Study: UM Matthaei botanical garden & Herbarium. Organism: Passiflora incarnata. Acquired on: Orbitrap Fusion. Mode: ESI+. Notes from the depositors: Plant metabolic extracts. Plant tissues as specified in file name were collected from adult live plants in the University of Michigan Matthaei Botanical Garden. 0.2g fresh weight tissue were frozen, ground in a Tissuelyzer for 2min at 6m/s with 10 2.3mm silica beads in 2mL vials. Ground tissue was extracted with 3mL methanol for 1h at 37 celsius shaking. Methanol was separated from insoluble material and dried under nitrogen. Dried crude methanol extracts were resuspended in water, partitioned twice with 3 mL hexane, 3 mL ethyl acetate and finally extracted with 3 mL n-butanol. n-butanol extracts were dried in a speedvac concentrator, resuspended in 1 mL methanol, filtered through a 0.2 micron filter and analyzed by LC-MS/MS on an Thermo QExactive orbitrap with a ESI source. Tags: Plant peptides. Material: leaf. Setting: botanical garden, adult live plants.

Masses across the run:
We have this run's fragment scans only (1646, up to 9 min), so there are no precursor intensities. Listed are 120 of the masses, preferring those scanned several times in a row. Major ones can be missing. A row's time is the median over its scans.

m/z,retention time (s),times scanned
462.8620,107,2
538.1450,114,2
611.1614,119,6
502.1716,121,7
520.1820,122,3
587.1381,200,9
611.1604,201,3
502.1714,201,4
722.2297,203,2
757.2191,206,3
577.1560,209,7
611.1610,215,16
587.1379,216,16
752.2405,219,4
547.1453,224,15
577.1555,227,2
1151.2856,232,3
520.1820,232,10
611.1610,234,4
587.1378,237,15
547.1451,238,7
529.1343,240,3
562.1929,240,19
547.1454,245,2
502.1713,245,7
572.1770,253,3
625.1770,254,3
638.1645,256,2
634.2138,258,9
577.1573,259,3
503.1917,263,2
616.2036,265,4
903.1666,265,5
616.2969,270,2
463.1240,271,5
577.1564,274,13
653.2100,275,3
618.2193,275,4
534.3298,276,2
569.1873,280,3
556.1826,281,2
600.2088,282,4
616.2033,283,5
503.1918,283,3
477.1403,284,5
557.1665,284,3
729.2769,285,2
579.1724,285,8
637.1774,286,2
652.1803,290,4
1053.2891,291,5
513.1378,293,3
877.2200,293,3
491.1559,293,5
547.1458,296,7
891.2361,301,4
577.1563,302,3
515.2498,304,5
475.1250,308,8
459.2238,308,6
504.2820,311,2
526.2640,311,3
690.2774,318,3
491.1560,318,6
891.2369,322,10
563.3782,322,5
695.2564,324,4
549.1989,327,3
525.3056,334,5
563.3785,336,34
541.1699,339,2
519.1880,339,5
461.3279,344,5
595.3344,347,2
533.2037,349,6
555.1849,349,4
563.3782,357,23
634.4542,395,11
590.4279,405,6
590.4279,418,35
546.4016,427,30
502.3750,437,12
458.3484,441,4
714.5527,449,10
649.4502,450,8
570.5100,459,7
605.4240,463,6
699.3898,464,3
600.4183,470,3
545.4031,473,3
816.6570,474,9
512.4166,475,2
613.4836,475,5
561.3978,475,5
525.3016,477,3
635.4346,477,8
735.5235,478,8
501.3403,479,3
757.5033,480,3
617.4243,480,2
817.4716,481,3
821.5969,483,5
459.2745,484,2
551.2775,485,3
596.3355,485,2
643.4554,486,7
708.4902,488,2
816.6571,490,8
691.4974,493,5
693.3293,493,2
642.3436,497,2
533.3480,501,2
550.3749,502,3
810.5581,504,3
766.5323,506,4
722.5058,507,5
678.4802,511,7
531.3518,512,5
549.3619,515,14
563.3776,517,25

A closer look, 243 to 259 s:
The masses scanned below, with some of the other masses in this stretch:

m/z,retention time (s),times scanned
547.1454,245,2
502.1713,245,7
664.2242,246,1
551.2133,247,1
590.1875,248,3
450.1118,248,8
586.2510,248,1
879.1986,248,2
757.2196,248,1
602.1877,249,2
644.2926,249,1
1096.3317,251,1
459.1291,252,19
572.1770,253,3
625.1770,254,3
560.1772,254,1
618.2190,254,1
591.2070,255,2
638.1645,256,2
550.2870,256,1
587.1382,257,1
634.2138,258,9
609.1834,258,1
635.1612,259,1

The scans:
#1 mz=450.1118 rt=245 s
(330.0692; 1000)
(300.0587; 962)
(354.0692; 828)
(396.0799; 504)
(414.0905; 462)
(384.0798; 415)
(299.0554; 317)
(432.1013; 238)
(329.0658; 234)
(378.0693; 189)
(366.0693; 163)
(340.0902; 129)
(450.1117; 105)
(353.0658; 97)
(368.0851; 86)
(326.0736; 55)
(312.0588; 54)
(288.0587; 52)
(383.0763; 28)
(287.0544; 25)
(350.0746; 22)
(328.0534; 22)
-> Level 4: C21H13F2N7O3 | [M+H]+.
Annotated peaks: m/z 450.1117 C21H14F2N7O3+ (precursor); m/z 432.1013 C21H12F2N7O2+ (loss of H2O); m/z 414.0905 C21H10F2N7O+ (loss of 2 H2O); m/z 368.0851 C19H12F2N3O3+ (loss of C2H2N4); m/z 366.0693 C19H10F2N3O3+ (loss of C2H4N4); m/z 354.0692 C18H10F2N3O3+ (loss of C3H4N4); m/z 340.0902 C18H12F2N3O2+; m/z 312.0588 C16H8F2N3O2+; m/z 300.0587 C15H8F2N3O2+; m/z 288.0587 C14H8F2N3O2+

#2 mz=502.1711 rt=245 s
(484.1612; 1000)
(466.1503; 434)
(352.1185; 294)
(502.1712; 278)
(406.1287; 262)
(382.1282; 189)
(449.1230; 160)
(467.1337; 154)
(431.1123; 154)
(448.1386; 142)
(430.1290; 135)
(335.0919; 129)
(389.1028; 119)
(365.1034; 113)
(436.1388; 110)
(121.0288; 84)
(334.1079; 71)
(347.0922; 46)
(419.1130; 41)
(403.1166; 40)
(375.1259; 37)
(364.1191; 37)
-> Composition C25H28NO10+; not identified further.
Annotated peaks: m/z 502.1712 C25H28NO10+ (precursor); m/z 484.1612 C25H26NO9+ (loss of H2O); m/z 467.1337 C25H23O9+ (loss of H2O + NH3); m/z 466.1503 C25H24NO8+ (loss of 2 H2O); m/z 449.1230 C25H21O8+ (loss of 2 H2O + NH3); m/z 448.1386 C25H22NO7+ (loss of 3 H2O); m/z 436.1388 C24H22NO7+; m/z 431.1123 C25H19O7+; m/z 430.1290 C25H20NO6+; m/z 419.1130 C24H19O7+; m/z 406.1287 C23H20NO6+; m/z 389.1028 C23H17O6+; m/z 382.1282 C21H20NO6+; m/z 365.1034 C21H17O6+; m/z 352.1185 C20H18NO5+; m/z 335.0919 C20H15O5+; m/z 334.1079 C20H16NO4+; m/z 121.0288 C7H5O2+

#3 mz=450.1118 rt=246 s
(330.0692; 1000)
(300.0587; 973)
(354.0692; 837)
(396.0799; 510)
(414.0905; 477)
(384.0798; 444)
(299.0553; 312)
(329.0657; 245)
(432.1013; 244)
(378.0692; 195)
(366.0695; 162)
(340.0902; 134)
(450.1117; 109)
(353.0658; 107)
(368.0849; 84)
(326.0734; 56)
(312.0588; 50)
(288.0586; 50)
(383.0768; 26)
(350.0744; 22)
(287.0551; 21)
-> Formula only (level 4): C21H13F2N7O3, [M+H]+.
Annotated peaks: m/z 450.1117 C21H14F2N7O3+ (precursor); m/z 432.1013 C21H12F2N7O2+ (loss of H2O); m/z 414.0905 C21H10F2N7O+ (loss of 2 H2O); m/z 368.0849 C19H12F2N3O3+ (loss of C2H2N4); m/z 366.0695 C19H10F2N3O3+ (loss of C2H4N4); m/z 354.0692 C18H10F2N3O3+ (loss of C3H4N4); m/z 340.0902 C18H12F2N3O2+; m/z 312.0588 C16H8F2N3O2+; m/z 300.0587 C15H8F2N3O2+; m/z 288.0586 C14H8F2N3O2+

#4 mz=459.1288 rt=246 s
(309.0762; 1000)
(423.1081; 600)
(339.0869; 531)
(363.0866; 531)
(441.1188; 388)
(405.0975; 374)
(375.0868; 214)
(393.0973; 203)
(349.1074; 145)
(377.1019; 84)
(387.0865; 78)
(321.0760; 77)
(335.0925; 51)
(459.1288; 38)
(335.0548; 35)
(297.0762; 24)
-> Composition C23H23O10+; not identified further.
Annotated peaks: m/z 459.1288 C23H23O10+ (precursor); m/z 441.1188 C23H21O9+ (loss of H2O); m/z 423.1081 C23H19O8+ (loss of 2 H2O); m/z 405.0975 C23H17O7+ (loss of 3 H2O); m/z 393.0973 C22H17O7+; m/z 387.0865 C23H15O6+; m/z 377.1019 C22H17O6+; m/z 375.0868 C22H15O6+; m/z 363.0866 C21H15O6+; m/z 349.1074 C21H17O5+; m/z 339.0869 C19H15O6+; m/z 335.0925 C20H15O5+; m/z 321.0760 C19H13O5+; m/z 309.0762 C18H13O5+

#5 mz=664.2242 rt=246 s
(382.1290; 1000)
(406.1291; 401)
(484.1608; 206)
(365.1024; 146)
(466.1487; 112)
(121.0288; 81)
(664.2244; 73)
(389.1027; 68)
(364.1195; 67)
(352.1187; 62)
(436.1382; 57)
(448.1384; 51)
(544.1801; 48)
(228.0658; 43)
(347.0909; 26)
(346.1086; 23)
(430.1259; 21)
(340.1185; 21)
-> Best ion formula, uncertain: C31H38NO15+. Another ion of the same compound would help confirm this.
Annotated peaks: m/z 664.2244 C31H38NO15+ (precursor); m/z 544.1801 C27H30NO11+; m/z 484.1608 C25H26NO9+; m/z 466.1487 C25H24NO8+; m/z 436.1382 C24H22NO7+; m/z 406.1291 C23H20NO6+; m/z 382.1290 C21H20NO6+; m/z 365.1024 C21H17O6+; m/z 364.1195 C21H18NO5+; m/z 352.1187 C20H18NO5+; m/z 228.0658 C13H10NO3+; m/z 121.0288 C7H5O2+

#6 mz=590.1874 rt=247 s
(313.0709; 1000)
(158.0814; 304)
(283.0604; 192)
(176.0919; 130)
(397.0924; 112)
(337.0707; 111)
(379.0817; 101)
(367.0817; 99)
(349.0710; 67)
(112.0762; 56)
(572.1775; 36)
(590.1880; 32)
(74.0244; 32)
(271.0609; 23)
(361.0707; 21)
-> Ion C28H32NO13+, likely [M+H]+ of C28H31NO13; structure open. This scan alone may not settle the call.
Annotated peaks: m/z 590.1880 C28H32NO13+ (precursor); m/z 397.0924 C21H17O8+; m/z 379.0817 C21H15O7+; m/z 367.0817 C20H15O7+; m/z 349.0710 C20H13O6+; m/z 337.0707 C19H13O6+; m/z 313.0709 C17H13O6+; m/z 283.0604 C16H11O5+; m/z 176.0919 C7H14NO4+; m/z 158.0814 C7H12NO3+; m/z 112.0762 C6H10NO+

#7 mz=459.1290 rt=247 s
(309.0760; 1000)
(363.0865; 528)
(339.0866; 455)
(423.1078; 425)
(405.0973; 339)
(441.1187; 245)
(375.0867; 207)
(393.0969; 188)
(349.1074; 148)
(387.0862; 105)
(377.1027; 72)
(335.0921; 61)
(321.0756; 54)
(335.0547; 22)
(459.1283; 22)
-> Ion C23H23O10+, likely [M+H]+ of C23H22O10; structure open.
Annotated peaks: m/z 459.1283 C23H23O10+ (precursor); m/z 441.1187 C23H21O9+ (loss of H2O); m/z 423.1078 C23H19O8+ (loss of 2 H2O); m/z 405.0973 C23H17O7+ (loss of 3 H2O); m/z 393.0969 C22H17O7+; m/z 387.0862 C23H15O6+; m/z 377.1027 C22H17O6+; m/z 375.0867 C22H15O6+; m/z 363.0865 C21H15O6+; m/z 349.1074 C21H17O5+; m/z 339.0866 C19H15O6+; m/z 335.0921 C20H15O5+; m/z 321.0756 C19H13O5+; m/z 309.0760 C18H13O5+

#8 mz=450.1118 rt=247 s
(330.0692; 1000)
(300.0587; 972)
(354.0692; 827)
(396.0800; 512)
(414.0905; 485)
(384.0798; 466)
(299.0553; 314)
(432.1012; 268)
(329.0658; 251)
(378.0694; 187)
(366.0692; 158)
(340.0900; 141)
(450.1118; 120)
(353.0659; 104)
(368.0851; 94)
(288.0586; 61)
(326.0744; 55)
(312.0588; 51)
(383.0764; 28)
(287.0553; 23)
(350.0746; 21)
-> Level 4: C21H13F2N7O3 | [M+H]+.
Annotated peaks: m/z 450.1118 C21H14F2N7O3+ (precursor); m/z 432.1012 C21H12F2N7O2+ (loss of H2O); m/z 414.0905 C21H10F2N7O+ (loss of 2 H2O); m/z 368.0851 C19H12F2N3O3+ (loss of C2H2N4); m/z 366.0692 C19H10F2N3O3+ (loss of C2H4N4); m/z 354.0692 C18H10F2N3O3+ (loss of C3H4N4); m/z 340.0900 C18H12F2N3O2+; m/z 312.0588 C16H8F2N3O2+

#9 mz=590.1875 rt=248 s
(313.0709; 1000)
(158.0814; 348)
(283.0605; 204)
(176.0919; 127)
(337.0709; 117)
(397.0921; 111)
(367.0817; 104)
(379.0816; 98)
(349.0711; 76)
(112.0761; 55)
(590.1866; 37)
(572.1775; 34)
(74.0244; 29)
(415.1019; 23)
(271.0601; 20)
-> Candidate ion formulas, none certain: C28H32NO13+ 0.86. Assuming C28H32NO13+: fragment formulas: 397.0921 C21H17O8+, 379.0816 C21H15O7+, 367.0817 C20H15O7+, 349.0711 C20H13O6+, 337.0709 C19H13O6+, 313.0709 C17H13O6+, 283.0605 C16H11O5+, 176.0919 C7H14NO4+, 158.0814 C7H12NO3+, 112.0761 C6H10NO+. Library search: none.

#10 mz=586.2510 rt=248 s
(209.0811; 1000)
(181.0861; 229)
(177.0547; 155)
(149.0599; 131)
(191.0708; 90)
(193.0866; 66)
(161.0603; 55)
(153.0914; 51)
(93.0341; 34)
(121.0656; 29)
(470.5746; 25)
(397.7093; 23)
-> Tentatively Citrusin B, COc1cc(C(O)C(CO)Oc2c(OC)cc(C=CCO)cc2OC)ccc1OC1OC(CO)C(O)C(O)C1O or a related isomer (C27H36O13, [M+NH4]+).
Possible structures for C27H36O13 [M+NH4]+ (probability): 0.30 Citrusin B, COc1cc(C(O)C(CO)Oc2c(OC)cc(C=CCO)cc2OC)ccc1OC1OC(CO)C(O)C(O)C1O; 0.11 Guaiacylglycerol beta-sinapyl ether 7-O-glucoside, COc1cc(C(OC2OC(CO)C(O)C(O)C2O)C(CO)Oc2c(OC)cc(C=CCO)cc2OC)ccc1O; 0.03 COc1cc(C(O)C(CO)Oc2c(OC)cc(C=CCOC3OC(CO)C(O)C(O)C3O)cc2OC)ccc1O; 0.56 none of these
Annotated peaks: m/z 209.0811 C11H13O4+; m/z 193.0866 C11H13O3+; m/z 191.0708 C11H11O3+; m/z 181.0861 C10H13O3+; m/z 177.0547 C10H9O3+; m/z 161.0603 C10H9O2+; m/z 153.0914 C9H13O2+; m/z 149.0599 C9H9O2+

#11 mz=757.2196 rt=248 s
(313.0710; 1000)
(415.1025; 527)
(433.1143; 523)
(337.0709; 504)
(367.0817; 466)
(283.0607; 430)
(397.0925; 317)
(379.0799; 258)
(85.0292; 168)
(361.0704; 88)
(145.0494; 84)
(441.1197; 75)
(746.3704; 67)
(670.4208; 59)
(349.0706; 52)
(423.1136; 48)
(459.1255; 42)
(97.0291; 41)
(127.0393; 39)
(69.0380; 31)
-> Composition C33H41O20+; not identified further. Likely class: Flavonoids.
Annotated peaks: m/z 441.1197 C23H21O9+; m/z 433.1143 C21H21O10+; m/z 423.1136 C16H23O13+; m/z 415.1025 C21H19O9+; m/z 397.0925 C21H17O8+; m/z 379.0799 C21H15O7+; m/z 367.0817 C20H15O7+; m/z 361.0704 C21H13O6+; m/z 349.0706 C20H13O6+; m/z 337.0709 C19H13O6+; m/z 313.0710 C17H13O6+; m/z 283.0607 C16H11O5+; m/z 145.0494 C6H9O4+; m/z 97.0291 C5H5O2+; m/z 85.0292 C4H5O2+

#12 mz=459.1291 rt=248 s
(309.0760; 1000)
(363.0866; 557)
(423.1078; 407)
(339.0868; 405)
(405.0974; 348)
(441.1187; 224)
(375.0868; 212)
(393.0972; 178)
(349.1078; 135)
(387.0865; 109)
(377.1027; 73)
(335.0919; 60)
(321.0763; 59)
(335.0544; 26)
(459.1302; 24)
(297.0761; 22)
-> Ion C23H23O10+, likely [M+H]+ of C23H22O10; structure open.
Annotated peaks: m/z 459.1302 C23H23O10+ (precursor); m/z 441.1187 C23H21O9+ (loss of H2O); m/z 423.1078 C23H19O8+ (loss of 2 H2O); m/z 405.0974 C23H17O7+ (loss of 3 H2O); m/z 393.0972 C22H17O7+; m/z 387.0865 C23H15O6+; m/z 377.1027 C22H17O6+; m/z 375.0868 C22H15O6+; m/z 363.0866 C21H15O6+; m/z 349.1078 C21H17O5+; m/z 339.0868 C19H15O6+; m/z 335.0919 C20H15O5+; m/z 321.0763 C19H13O5+; m/z 309.0760 C18H13O5+

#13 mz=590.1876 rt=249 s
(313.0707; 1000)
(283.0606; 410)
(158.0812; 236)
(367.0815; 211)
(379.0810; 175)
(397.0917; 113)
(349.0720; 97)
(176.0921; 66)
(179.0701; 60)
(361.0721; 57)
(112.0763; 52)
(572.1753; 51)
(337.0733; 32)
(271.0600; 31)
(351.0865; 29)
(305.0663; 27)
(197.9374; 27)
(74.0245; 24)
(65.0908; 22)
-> Candidate ion formulas, none certain: C28H32NO13+ 0.86. Assuming C28H32NO13+: assigned ions: 572.1753 C28H30NO12+, 397.0917 C21H17O8+, 379.0810 C21H15O7+, 367.0815 C20H15O7+, 349.0720 C20H13O6+, 313.0707 C17H13O6+, 283.0606 C16H11O5+, 179.0701 C10H11O3+, 176.0921 C7H14NO4+, 158.0812 C7H12NO3+, 112.0763 C6H10NO+. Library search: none.

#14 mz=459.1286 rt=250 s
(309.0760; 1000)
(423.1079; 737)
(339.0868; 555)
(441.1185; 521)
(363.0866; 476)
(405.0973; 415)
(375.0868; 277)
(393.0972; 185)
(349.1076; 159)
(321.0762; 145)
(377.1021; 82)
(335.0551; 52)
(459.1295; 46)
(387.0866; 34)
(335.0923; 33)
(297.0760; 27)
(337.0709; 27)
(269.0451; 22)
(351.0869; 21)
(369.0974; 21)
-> Composition C23H23O10+; not identified further.
Annotated peaks: m/z 459.1295 C23H23O10+ (precursor); m/z 441.1185 C23H21O9+ (loss of H2O); m/z 423.1079 C23H19O8+ (loss of 2 H2O); m/z 405.0973 C23H17O7+ (loss of 3 H2O); m/z 393.0972 C22H17O7+; m/z 377.1021 C22H17O6+; m/z 375.0868 C22H15O6+; m/z 363.0866 C21H15O6+; m/z 349.1076 C21H17O5+; m/z 339.0868 C19H15O6+; m/z 321.0762 C19H13O5+; m/z 309.0760 C18H13O5+

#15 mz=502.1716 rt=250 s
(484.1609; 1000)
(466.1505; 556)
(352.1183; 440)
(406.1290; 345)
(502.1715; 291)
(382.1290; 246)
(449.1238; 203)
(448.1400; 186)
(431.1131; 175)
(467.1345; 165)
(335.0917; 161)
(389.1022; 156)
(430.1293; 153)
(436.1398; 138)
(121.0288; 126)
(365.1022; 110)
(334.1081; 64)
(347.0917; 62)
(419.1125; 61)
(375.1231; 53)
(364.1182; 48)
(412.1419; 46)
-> Composition C25H28NO10+; not identified further.
Annotated peaks: m/z 502.1715 C25H28NO10+ (precursor); m/z 484.1609 C25H26NO9+ (loss of H2O); m/z 467.1345 C25H23O9+ (loss of H2O + NH3); m/z 466.1505 C25H24NO8+ (loss of 2 H2O); m/z 449.1238 C25H21O8+ (loss of 2 H2O + NH3); m/z 448.1400 C25H22NO7+ (loss of 3 H2O); m/z 436.1398 C24H22NO7+; m/z 431.1131 C25H19O7+; m/z 430.1293 C25H20NO6+; m/z 419.1125 C24H19O7+; m/z 406.1290 C23H20NO6+; m/z 389.1022 C23H17O6+; m/z 382.1290 C21H20NO6+; m/z 375.1231 C23H19O5+; m/z 365.1022 C21H17O6+; m/z 364.1182 C21H18NO5+; m/z 352.1183 C20H18NO5+; m/z 335.0917 C20H15O5+; m/z 334.1081 C20H16NO4+; m/z 121.0288 C7H5O2+

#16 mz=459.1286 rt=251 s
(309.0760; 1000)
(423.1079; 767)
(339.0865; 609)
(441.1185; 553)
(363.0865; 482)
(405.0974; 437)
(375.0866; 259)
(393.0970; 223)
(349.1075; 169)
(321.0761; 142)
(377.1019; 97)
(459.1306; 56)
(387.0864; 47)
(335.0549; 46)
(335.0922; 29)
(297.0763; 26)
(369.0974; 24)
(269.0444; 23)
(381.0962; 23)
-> Composition C23H23O10+; not identified further.
Annotated peaks: m/z 459.1306 C23H23O10+ (precursor); m/z 441.1185 C23H21O9+ (loss of H2O); m/z 423.1079 C23H19O8+ (loss of 2 H2O); m/z 405.0974 C23H17O7+ (loss of 3 H2O); m/z 393.0970 C22H17O7+; m/z 387.0864 C23H15O6+; m/z 377.1019 C22H17O6+; m/z 375.0866 C22H15O6+; m/z 363.0865 C21H15O6+; m/z 349.1075 C21H17O5+; m/z 339.0865 C19H15O6+; m/z 321.0761 C19H13O5+; m/z 309.0760 C18H13O5+

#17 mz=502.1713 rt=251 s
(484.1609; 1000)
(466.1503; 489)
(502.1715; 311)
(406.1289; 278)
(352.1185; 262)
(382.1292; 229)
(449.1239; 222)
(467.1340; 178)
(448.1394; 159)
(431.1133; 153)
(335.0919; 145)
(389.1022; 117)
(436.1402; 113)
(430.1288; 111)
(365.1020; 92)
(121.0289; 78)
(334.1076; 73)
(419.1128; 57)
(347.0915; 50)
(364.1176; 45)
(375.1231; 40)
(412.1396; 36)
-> Composition C25H28NO10+; not identified further.
Annotated peaks: m/z 502.1715 C25H28NO10+ (precursor); m/z 484.1609 C25H26NO9+ (loss of H2O); m/z 467.1340 C25H23O9+ (loss of H2O + NH3); m/z 466.1503 C25H24NO8+ (loss of 2 H2O); m/z 449.1239 C25H21O8+ (loss of 2 H2O + NH3); m/z 448.1394 C25H22NO7+ (loss of 3 H2O); m/z 436.1402 C24H22NO7+; m/z 431.1133 C25H19O7+; m/z 430.1288 C25H20NO6+; m/z 419.1128 C24H19O7+; m/z 406.1289 C23H20NO6+; m/z 389.1022 C23H17O6+; m/z 382.1292 C21H20NO6+; m/z 365.1020 C21H17O6+; m/z 364.1176 C21H18NO5+; m/z 352.1185 C20H18NO5+; m/z 335.0919 C20H15O5+; m/z 334.1076 C20H16NO4+; m/z 121.0289 C7H5O2+

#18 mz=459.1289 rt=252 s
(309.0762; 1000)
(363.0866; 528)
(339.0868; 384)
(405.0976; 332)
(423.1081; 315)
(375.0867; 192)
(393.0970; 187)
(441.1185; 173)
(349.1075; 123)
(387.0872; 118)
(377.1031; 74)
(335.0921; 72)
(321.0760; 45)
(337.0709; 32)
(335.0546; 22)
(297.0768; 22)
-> Composition C23H23O10+; not identified further.
Annotated peaks: m/z 441.1185 C23H21O9+ (loss of H2O); m/z 423.1081 C23H19O8+ (loss of 2 H2O); m/z 405.0976 C23H17O7+ (loss of 3 H2O); m/z 393.0970 C22H17O7+; m/z 387.0872 C23H15O6+; m/z 377.1031 C22H17O6+; m/z 375.0867 C22H15O6+; m/z 363.0866 C21H15O6+; m/z 349.1075 C21H17O5+; m/z 339.0868 C19H15O6+; m/z 335.0921 C20H15O5+; m/z 321.0760 C19H13O5+; m/z 309.0762 C18H13O5+

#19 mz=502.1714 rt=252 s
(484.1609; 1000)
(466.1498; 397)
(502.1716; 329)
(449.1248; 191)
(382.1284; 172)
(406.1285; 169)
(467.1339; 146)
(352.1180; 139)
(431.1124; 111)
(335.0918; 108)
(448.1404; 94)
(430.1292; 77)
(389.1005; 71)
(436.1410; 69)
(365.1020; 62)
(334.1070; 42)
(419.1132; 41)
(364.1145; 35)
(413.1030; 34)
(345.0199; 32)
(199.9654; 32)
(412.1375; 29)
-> Ion C25H28NO10+, likely [M+H]+ of C25H27NO10; structure open.
Annotated peaks: m/z 502.1716 C25H28NO10+ (precursor); m/z 484.1609 C25H26NO9+ (loss of H2O); m/z 467.1339 C25H23O9+ (loss of H2O + NH3); m/z 466.1498 C25H24NO8+ (loss of 2 H2O); m/z 449.1248 C25H21O8+ (loss of 2 H2O + NH3); m/z 448.1404 C25H22NO7+ (loss of 3 H2O); m/z 436.1410 C24H22NO7+; m/z 431.1124 C25H19O7+; m/z 430.1292 C25H20NO6+; m/z 419.1132 C24H19O7+; m/z 406.1285 C23H20NO6+; m/z 389.1005 C23H17O6+; m/z 382.1284 C21H20NO6+; m/z 365.1020 C21H17O6+; m/z 352.1180 C20H18NO5+; m/z 335.0918 C20H15O5+; m/z 334.1070 C20H16NO4+

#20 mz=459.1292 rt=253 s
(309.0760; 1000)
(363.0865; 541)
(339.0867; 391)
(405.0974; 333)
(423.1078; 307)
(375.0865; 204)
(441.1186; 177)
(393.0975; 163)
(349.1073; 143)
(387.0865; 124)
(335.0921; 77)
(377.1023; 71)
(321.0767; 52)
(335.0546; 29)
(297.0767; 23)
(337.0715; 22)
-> Ion C23H23O10+, likely [M+H]+ of C23H22O10; structure open.
Annotated peaks: m/z 441.1186 C23H21O9+ (loss of H2O); m/z 423.1078 C23H19O8+ (loss of 2 H2O); m/z 405.0974 C23H17O7+ (loss of 3 H2O); m/z 393.0975 C22H17O7+; m/z 387.0865 C23H15O6+; m/z 377.1023 C22H17O6+; m/z 375.0865 C22H15O6+; m/z 363.0865 C21H15O6+; m/z 349.1073 C21H17O5+; m/z 339.0867 C19H15O6+; m/z 335.0921 C20H15O5+; m/z 321.0767 C19H13O5+; m/z 309.0760 C18H13O5+

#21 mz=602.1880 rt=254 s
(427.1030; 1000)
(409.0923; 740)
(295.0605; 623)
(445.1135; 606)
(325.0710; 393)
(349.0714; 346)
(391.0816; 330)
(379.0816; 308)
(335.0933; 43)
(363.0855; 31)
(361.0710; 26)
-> Candidate ion formulas, none certain: C29H32NO13+ 0.68. Assuming C29H32NO13+: fragments: 445.1135 C22H21O10+, 427.1030 C22H19O9+, 409.0923 C22H17O8+, 391.0816 C22H15O7+, 379.0816 C21H15O7+, 349.0714 C20H13O6+, 335.0933 C20H15O5+, 325.0710 C18H13O6+, 295.0605 C17H11O5+. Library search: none.

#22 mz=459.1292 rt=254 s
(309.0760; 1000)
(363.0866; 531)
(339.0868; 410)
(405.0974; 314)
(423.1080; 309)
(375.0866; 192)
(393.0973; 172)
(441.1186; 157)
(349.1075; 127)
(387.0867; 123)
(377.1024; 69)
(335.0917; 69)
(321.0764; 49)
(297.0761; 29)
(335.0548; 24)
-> Ion C23H23O10+, likely [M+H]+ of C23H22O10; structure open.
Annotated peaks: m/z 441.1186 C23H21O9+ (loss of H2O); m/z 423.1080 C23H19O8+ (loss of 2 H2O); m/z 405.0974 C23H17O7+ (loss of 3 H2O); m/z 393.0973 C22H17O7+; m/z 387.0867 C23H15O6+; m/z 377.1024 C22H17O6+; m/z 375.0866 C22H15O6+; m/z 363.0866 C21H15O6+; m/z 349.1075 C21H17O5+; m/z 339.0868 C19H15O6+; m/z 335.0917 C20H15O5+; m/z 321.0764 C19H13O5+; m/z 309.0760 C18H13O5+

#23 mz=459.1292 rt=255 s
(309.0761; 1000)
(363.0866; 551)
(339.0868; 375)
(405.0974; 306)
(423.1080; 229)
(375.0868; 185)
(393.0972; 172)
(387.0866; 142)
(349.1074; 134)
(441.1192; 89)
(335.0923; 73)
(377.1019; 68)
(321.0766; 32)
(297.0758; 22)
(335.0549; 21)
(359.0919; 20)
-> Ion C23H23O10+, likely [M+H]+ of C23H22O10; structure open.
Annotated peaks: m/z 441.1192 C23H21O9+ (loss of H2O); m/z 423.1080 C23H19O8+ (loss of 2 H2O); m/z 405.0974 C23H17O7+ (loss of 3 H2O); m/z 393.0972 C22H17O7+; m/z 387.0866 C23H15O6+; m/z 377.1019 C22H17O6+; m/z 375.0868 C22H15O6+; m/z 363.0866 C21H15O6+; m/z 349.1074 C21H17O5+; m/z 339.0868 C19H15O6+; m/z 335.0923 C20H15O5+; m/z 309.0761 C18H13O5+

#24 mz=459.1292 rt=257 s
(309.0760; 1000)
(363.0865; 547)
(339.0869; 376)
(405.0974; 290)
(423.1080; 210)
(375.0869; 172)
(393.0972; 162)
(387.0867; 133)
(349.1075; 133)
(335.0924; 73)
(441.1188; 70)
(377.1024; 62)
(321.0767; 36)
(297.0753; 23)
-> Ion C23H23O10+, likely [M+H]+ of C23H22O10; structure open.
Annotated peaks: m/z 441.1188 C23H21O9+ (loss of H2O); m/z 423.1080 C23H19O8+ (loss of 2 H2O); m/z 405.0974 C23H17O7+ (loss of 3 H2O); m/z 393.0972 C22H17O7+; m/z 387.0867 C23H15O6+; m/z 377.1024 C22H17O6+; m/z 375.0869 C22H15O6+; m/z 363.0865 C21H15O6+; m/z 349.1075 C21H17O5+; m/z 339.0869 C19H15O6+; m/z 335.0924 C20H15O5+; m/z 309.0760 C18H13O5+

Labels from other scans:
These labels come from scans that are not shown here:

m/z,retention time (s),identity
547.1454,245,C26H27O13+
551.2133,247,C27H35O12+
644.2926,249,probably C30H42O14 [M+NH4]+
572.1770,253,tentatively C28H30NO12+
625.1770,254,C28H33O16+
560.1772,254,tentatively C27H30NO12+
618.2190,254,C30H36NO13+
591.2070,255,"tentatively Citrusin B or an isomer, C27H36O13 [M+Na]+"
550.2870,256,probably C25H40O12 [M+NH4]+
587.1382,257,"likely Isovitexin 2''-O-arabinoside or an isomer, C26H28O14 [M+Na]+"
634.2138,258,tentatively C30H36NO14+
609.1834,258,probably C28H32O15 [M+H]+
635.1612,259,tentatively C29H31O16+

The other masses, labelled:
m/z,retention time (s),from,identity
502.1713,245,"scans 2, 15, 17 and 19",probably C25H27NO10 [M+H]+
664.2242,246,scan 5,tentatively C31H38NO15+
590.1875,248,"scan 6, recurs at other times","probably C28H31NO13 [M+H]+ (perhaps background, or a peak's tail)"
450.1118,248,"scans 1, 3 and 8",probably C21H13F2N7O3 [M+H]+
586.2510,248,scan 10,"tentatively Citrusin B or an isomer, C27H36O13 [M+NH4]+"
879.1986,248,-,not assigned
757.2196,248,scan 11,C33H41O20+
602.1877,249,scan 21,not assigned
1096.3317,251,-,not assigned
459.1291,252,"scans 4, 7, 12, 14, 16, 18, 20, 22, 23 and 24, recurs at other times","probably C23H22O10 [M+H]+ (perhaps background, or a peak's tail)"
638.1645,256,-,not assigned